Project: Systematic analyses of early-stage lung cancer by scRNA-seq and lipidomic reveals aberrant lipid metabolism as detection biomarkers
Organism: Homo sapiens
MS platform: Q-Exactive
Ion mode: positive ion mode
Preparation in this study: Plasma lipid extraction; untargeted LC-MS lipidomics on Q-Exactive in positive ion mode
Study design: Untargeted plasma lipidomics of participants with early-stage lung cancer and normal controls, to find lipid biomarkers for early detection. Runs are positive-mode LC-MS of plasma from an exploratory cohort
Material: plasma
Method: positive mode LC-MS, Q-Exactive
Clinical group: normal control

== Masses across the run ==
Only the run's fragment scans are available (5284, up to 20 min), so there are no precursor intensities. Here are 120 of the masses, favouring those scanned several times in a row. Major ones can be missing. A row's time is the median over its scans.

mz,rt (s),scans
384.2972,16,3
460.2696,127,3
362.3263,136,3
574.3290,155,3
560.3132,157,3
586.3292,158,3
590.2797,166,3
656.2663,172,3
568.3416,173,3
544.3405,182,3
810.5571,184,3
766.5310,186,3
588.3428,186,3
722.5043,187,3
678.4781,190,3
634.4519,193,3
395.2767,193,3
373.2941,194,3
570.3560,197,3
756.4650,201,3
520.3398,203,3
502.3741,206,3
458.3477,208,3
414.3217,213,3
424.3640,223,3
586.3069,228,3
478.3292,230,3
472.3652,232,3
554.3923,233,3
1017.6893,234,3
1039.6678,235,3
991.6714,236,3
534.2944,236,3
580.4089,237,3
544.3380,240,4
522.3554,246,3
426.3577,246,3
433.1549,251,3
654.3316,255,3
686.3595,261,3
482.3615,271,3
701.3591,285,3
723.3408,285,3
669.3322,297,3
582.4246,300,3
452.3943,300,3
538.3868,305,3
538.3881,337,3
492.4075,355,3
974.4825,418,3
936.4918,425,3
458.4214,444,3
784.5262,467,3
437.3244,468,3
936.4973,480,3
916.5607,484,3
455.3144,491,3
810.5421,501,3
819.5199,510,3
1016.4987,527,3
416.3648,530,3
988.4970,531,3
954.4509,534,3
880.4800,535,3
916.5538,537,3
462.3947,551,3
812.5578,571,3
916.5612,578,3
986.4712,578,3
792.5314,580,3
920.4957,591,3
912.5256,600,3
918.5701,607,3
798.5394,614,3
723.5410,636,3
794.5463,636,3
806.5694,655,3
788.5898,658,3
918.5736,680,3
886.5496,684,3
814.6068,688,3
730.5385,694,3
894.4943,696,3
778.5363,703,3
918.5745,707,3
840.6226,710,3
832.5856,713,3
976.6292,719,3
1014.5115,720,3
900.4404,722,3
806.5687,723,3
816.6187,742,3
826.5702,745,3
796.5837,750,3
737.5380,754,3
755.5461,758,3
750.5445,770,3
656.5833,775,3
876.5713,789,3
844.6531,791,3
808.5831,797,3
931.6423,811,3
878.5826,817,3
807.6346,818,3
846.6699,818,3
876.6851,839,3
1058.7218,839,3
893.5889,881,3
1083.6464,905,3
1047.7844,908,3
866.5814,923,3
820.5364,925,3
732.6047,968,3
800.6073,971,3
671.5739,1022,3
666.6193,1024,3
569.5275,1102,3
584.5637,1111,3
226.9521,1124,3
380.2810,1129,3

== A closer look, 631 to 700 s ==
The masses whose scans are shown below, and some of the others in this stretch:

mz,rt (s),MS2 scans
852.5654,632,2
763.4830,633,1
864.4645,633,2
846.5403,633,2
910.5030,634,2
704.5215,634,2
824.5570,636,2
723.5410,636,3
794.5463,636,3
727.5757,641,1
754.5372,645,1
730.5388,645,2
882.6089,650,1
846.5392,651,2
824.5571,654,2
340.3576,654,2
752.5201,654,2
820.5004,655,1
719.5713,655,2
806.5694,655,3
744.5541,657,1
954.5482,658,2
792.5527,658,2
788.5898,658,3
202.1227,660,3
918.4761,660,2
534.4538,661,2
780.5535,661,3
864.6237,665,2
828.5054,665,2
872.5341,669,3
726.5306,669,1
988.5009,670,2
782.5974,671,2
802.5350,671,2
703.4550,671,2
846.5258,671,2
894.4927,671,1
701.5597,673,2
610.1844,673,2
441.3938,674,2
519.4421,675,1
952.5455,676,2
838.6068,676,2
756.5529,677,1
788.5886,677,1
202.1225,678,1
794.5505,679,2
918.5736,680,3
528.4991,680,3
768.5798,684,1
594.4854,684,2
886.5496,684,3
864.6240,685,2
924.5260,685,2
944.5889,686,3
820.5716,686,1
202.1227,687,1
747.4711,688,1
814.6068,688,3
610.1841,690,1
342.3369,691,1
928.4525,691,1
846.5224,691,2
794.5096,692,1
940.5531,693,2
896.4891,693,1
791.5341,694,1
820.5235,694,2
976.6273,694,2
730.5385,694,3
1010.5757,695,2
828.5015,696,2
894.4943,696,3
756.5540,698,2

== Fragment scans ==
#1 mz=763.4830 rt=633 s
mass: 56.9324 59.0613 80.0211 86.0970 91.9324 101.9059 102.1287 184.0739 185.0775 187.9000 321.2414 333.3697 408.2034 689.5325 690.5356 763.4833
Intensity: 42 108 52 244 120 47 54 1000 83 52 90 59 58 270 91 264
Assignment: Small ions: 102.1287 C6H16N+, 86.0970 C5H12N+, 59.0613 C2H7N2+. No formula scored well. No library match.

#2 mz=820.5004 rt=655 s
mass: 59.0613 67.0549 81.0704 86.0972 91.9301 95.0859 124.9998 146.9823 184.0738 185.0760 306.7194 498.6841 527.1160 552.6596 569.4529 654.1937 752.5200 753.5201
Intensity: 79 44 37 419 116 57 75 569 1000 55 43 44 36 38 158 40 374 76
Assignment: Small ions: 95.0859 C7H11+, 86.0972 C5H12N+, 59.0613 C2H7N2+. No formula scored well. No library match.

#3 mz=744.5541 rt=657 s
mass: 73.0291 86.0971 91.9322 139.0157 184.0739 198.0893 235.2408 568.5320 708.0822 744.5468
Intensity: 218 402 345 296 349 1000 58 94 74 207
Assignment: Ion C41H79NO8P+, likely [M+H]+ of C41H78NO8P; structure open.
Annotated peaks:
  73.0291: C3H5O2+
  86.0971: C5H12N+
  139.0157: C3H8O4P+
  198.0893: C6H17NO4P+
  568.5320: C35H70NO4+ loss of C6H9O4P

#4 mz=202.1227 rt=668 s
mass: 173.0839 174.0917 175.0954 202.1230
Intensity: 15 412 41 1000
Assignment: Tentatively 6-ethoxy-2,4-dimethylquinoline, CCOc1ccc2nc(C)cc(C)c2c1 (C13H15NO, [M+H]+).
Candidates for C13H15NO [M+H]+, with the chance of each:
  6-ethoxy-2,4-dimethylquinoline, CCOc1ccc2nc(C)cc(C)c2c1, p=0.67
  none of these, p=0.33
Annotated peaks:
  174.0917: C11H12NO+ loss of C2H4
  202.1230: C13H16NO+ precursor

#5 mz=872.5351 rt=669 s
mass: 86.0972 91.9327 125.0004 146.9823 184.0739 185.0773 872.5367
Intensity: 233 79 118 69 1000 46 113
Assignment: Best ion formula, uncertain: C47H80NNaO10P+. This ion alone may not settle the call.
Annotated peaks:
  86.0972: C5H12N+
  146.9823: C2H5NaO4P+
  872.5367: C47H80NNaO10P+ precursor

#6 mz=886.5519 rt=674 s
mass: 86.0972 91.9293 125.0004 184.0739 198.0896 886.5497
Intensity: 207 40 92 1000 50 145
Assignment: Best ion formula, uncertain: C48H82NNaO10P+. This ion alone may not settle the call.
Annotated peaks:
  86.0972: C5H12N+

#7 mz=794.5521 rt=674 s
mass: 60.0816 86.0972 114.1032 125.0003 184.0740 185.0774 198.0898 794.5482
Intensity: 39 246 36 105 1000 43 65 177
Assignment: Best ion formula, uncertain: C45H79NO8P+.

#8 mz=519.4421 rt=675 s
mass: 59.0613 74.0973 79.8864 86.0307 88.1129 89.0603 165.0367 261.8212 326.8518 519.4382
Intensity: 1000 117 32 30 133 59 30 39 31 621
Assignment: Best ion formula, uncertain: C31H60NaO4+. This ion alone may not settle the call. Much of the strong signal is not assigned to this ion.

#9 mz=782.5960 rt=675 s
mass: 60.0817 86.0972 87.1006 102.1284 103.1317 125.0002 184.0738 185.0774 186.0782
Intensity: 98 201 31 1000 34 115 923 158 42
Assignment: Small ions: 102.1284 C6H16N+, 86.0972 C5H12N+, 60.0817 C3H10N+. No formula scored well. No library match.

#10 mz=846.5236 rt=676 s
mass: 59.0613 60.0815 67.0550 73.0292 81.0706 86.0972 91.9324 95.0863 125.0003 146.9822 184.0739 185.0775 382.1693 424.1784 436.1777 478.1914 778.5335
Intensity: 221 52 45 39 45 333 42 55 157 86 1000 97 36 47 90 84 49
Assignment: Small ions: 95.0863 C7H11+, 86.0972 C5H12N+, 60.0815 C3H10N+, 59.0613 C2H7N2+. No formula scored well. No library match.

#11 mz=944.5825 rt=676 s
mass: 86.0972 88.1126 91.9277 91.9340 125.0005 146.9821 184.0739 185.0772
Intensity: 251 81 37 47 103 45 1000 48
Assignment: Small ions: 88.1126 C5H14N+, 86.0972 C5H12N+. No formula scored well. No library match.

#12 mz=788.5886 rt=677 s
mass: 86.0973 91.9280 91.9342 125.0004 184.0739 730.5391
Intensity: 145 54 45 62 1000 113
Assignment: Best ion formula, uncertain: C42H83N3O8P+.
Annotated peaks:
  86.0973: C5H12N+
  125.0004: C2H6O4P+
  730.5391: C40H77NO8P+ loss of C2H6N2

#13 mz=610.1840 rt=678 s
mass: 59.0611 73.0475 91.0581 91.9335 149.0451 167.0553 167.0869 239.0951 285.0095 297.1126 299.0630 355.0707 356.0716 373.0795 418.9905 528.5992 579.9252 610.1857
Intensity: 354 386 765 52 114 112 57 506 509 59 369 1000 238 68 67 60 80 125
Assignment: Likely siloxane background ion.

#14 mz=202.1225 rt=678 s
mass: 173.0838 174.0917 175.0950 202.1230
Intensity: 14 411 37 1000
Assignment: Tentatively 6-ethoxy-2,4-dimethylquinoline, CCOc1ccc2nc(C)cc(C)c2c1 (C13H15NO, [M+H]+).
Candidates for C13H15NO [M+H]+, with the chance of each:
  6-ethoxy-2,4-dimethylquinoline, CCOc1ccc2nc(C)cc(C)c2c1, p=0.67
  none of these, p=0.33
Annotated peaks:
  174.0917: C11H12NO+ loss of C2H4
  202.1230: C13H16NO+ precursor

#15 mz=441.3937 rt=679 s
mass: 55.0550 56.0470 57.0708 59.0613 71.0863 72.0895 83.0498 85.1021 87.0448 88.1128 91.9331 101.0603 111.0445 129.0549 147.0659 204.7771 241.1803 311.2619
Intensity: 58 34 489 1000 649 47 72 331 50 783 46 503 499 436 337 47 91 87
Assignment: Ion C27H53O4+, likely [M+H]+ of C27H52O4; structure open. Likely class: Fatty Acyls.
Candidates for C27H52O4 [M+H]+, with the chance of each:
  CCCCCCCCCCCCCOC(=O)CCCCC(=O)OCCCCCCCC (in silico), p=0.14
  none of these, p=0.86
Annotated peaks:
  55.0550: C4H7+
  57.0708: C4H9+
  71.0863: C5H11+
  83.0498: C5H7O+
  85.1021: C6H13+
  87.0448: C4H7O2+
  101.0603: C5H9O2+
  111.0445: C6H7O2+
  129.0549: C6H9O3+
  147.0659: C6H11O4+
  241.1803: C14H25O3+
  311.2619: C19H35O3+ loss of C8H18O

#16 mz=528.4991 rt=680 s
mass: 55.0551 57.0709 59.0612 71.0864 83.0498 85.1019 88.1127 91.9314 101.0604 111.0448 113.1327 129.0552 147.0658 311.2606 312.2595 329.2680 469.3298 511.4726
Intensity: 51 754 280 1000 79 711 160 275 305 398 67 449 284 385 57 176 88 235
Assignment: Ion C32H66NO4+, likely [M+NH4]+ of C32H62O4; structure open.
Candidates for C32H62O4 [M+NH4]+, with the chance of each:
  bis(11-methyldodecyl) hexanedioate, CC(C)CCCCCCCCCCOC(=O)CCCCC(=O)OCCCCCCCCCCC(C)C, p=0.16
  ditridecyl hexanedioate, CCCCCCCCCCCCCOC(=O)CCCCC(=O)OCCCCCCCCCCCCC, p=0.12
  none of these, p=0.72
Annotated peaks:
  55.0551: C4H7+
  57.0709: C4H9+
  71.0864: C5H11+
  83.0498: C5H7O+
  85.1019: C6H13+
  101.0604: C5H9O2+
  111.0448: C6H7O2+
  113.1327: C8H17+
  129.0552: C6H9O3+
  147.0658: C6H11O4+
  511.4726: C32H63O4+ loss of NH3

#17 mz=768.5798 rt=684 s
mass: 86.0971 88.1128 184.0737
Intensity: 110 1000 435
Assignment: Small ions: 88.1128 C5H14N+, 86.0971 C5H12N+. No formula scored well. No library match.

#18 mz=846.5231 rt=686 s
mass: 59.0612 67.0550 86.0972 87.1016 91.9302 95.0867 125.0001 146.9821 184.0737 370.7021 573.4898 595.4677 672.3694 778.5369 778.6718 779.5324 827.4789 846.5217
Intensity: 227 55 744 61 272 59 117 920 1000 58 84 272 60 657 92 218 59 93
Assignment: Small ions: 95.0867 C7H11+, 86.0972 C5H12N+, 67.0550 C5H7+, 59.0612 C2H7N2+. No formula scored well. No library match.

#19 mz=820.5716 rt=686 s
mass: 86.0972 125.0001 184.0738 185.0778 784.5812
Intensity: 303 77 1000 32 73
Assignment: Best ion formula, uncertain: C43H83NO11P+.
Annotated peaks:
  86.0972: C5H12N+
  125.0001: C2H6O4P+

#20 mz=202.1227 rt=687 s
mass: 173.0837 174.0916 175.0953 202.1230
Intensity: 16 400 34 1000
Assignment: Tentatively 6-ethoxy-2,4-dimethylquinoline, CCOc1ccc2nc(C)cc(C)c2c1 (C13H15NO, [M+H]+).
Candidates for C13H15NO [M+H]+, with the chance of each:
  6-ethoxy-2,4-dimethylquinoline, CCOc1ccc2nc(C)cc(C)c2c1, p=0.67
  none of these, p=0.33
Annotated peaks:
  174.0916: C11H12NO+ loss of C2H4
  202.1230: C13H16NO+ precursor

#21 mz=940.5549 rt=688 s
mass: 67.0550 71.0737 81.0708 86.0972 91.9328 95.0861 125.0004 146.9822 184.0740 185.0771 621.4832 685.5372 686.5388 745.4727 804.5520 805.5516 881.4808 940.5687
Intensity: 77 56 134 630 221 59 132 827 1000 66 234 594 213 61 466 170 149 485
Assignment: Small ions: 95.0861 C7H11+, 86.0972 C5H12N+, 81.0708 C6H9+, 67.0550 C5H7+. No formula scored well. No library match.

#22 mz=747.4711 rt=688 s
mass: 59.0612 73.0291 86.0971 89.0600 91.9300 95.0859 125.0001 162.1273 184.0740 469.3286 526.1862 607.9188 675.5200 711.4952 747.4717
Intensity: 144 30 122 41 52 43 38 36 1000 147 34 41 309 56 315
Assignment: Small ions: 86.0971 C5H12N+, 59.0612 C2H7N2+. No formula scored well. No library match.

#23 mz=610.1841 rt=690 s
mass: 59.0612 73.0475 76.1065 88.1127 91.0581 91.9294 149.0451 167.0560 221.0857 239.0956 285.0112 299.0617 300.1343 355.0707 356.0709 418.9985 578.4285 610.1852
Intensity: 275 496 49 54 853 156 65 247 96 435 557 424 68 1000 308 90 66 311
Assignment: Likely siloxane background ion.

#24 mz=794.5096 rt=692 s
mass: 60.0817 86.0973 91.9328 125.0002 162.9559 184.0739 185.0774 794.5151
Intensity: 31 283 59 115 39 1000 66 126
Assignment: [M+K]+ of PC 34:3, C42H78NO8P. This ion alone may not settle the call.
Annotated peaks:
  86.0973: C5H12N+
  794.5151: C42H78KNO8P+ precursor

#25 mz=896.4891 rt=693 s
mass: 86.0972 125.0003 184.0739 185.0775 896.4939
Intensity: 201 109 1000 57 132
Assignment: Best ion formula, uncertain: C48H76KNO10P+. This ion alone may not settle the call.
Annotated peaks:
  86.0972: C5H12N+
  896.4939: C48H76KNO10P+ precursor

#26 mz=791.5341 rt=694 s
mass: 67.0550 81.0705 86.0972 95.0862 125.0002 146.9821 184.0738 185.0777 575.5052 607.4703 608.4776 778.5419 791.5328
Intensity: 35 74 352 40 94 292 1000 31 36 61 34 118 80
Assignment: Small ions: 86.0972 C5H12N+, 81.0705 C6H9+. No formula scored well. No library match.

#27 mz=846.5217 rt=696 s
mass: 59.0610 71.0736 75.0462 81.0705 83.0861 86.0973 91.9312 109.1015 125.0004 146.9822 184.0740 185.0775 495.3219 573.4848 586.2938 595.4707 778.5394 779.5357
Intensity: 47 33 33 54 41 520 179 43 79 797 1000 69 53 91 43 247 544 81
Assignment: Small ions: 86.0973 C5H12N+, 81.0705 C6H9+. No formula scored well. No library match.

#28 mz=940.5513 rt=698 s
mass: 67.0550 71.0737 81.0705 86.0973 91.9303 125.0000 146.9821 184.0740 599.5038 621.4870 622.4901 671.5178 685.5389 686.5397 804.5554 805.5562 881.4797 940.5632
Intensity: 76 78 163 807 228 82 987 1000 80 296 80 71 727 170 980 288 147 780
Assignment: Losses from the precursor: C3H9N to 881.4797. Small ions: 86.0973 C5H12N+, 81.0705 C6H9+, 67.0550 C5H7+. No formula scored well. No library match.

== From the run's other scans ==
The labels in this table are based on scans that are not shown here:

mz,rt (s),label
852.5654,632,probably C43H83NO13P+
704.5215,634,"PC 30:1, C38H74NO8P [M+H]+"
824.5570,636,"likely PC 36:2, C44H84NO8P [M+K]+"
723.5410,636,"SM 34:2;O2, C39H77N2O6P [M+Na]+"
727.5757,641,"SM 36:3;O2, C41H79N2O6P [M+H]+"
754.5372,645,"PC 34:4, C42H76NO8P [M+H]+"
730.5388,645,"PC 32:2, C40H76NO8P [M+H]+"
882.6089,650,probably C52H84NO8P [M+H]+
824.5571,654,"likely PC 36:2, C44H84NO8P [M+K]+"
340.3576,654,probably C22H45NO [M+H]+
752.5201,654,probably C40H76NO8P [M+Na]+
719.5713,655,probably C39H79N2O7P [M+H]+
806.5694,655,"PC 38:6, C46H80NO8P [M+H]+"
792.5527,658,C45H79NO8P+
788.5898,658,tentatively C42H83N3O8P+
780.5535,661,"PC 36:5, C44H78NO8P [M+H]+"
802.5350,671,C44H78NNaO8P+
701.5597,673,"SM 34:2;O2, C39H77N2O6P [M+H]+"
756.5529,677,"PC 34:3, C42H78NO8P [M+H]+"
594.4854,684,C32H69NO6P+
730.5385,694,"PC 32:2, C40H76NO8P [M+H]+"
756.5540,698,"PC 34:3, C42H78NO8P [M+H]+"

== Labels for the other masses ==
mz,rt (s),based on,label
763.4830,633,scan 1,unknown
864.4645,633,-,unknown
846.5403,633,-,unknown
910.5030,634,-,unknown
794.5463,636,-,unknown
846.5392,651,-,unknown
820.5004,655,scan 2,unknown
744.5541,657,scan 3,probably C41H78NO8P [M+H]+
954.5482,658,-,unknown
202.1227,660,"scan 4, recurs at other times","tentatively 6-ethoxy-2,4-dimethylquinoline, C13H15NO [M+H]+ (perhaps background, or a peak's tail)"
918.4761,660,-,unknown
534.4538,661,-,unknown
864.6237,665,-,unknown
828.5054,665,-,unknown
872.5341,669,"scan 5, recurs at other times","tentatively C47H80NNaO10P+ (perhaps background, or a peak's tail)"
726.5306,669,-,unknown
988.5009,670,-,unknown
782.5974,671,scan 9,unknown
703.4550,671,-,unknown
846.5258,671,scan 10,unknown
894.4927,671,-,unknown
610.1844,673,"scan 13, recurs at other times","probably a siloxane background ion (perhaps background, or a peak's tail)"
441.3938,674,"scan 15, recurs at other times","probably C27H52O4 [M+H]+ (perhaps background, or a peak's tail)"
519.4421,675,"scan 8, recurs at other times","tentatively C31H60NaO4+ (the spectrum may be mixed) (perhaps background, or a peak's tail)"
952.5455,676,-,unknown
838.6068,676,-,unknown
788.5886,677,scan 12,tentatively C42H83N3O8P+
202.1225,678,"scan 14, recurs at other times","tentatively 6-ethoxy-2,4-dimethylquinoline, C13H15NO [M+H]+ (perhaps background, or a peak's tail)"
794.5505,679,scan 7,perhaps an isotope peak of C45H79NO8P+
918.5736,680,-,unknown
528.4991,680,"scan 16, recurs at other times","probably C32H62O4 [M+NH4]+ (perhaps background, or a peak's tail)"
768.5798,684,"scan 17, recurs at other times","unknown (perhaps background, or a peak's tail)"
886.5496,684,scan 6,tentatively C48H82NNaO10P+
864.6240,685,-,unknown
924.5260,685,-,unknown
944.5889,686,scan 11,unknown
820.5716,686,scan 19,tentatively C43H83NO11P+
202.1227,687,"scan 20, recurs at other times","tentatively 6-ethoxy-2,4-dimethylquinoline, C13H15NO [M+H]+ (perhaps background, or a peak's tail)"
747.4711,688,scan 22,unknown
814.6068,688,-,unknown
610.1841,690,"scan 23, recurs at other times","probably a siloxane background ion (perhaps background, or a peak's tail)"
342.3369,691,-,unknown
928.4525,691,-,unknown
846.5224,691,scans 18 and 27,unknown
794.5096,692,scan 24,"likely PC 34:3, C42H78NO8P [M+K]+"
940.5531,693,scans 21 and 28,unknown
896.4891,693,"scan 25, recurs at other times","tentatively C48H76KNO10P+ (perhaps background, or a peak's tail)"
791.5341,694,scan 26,unknown
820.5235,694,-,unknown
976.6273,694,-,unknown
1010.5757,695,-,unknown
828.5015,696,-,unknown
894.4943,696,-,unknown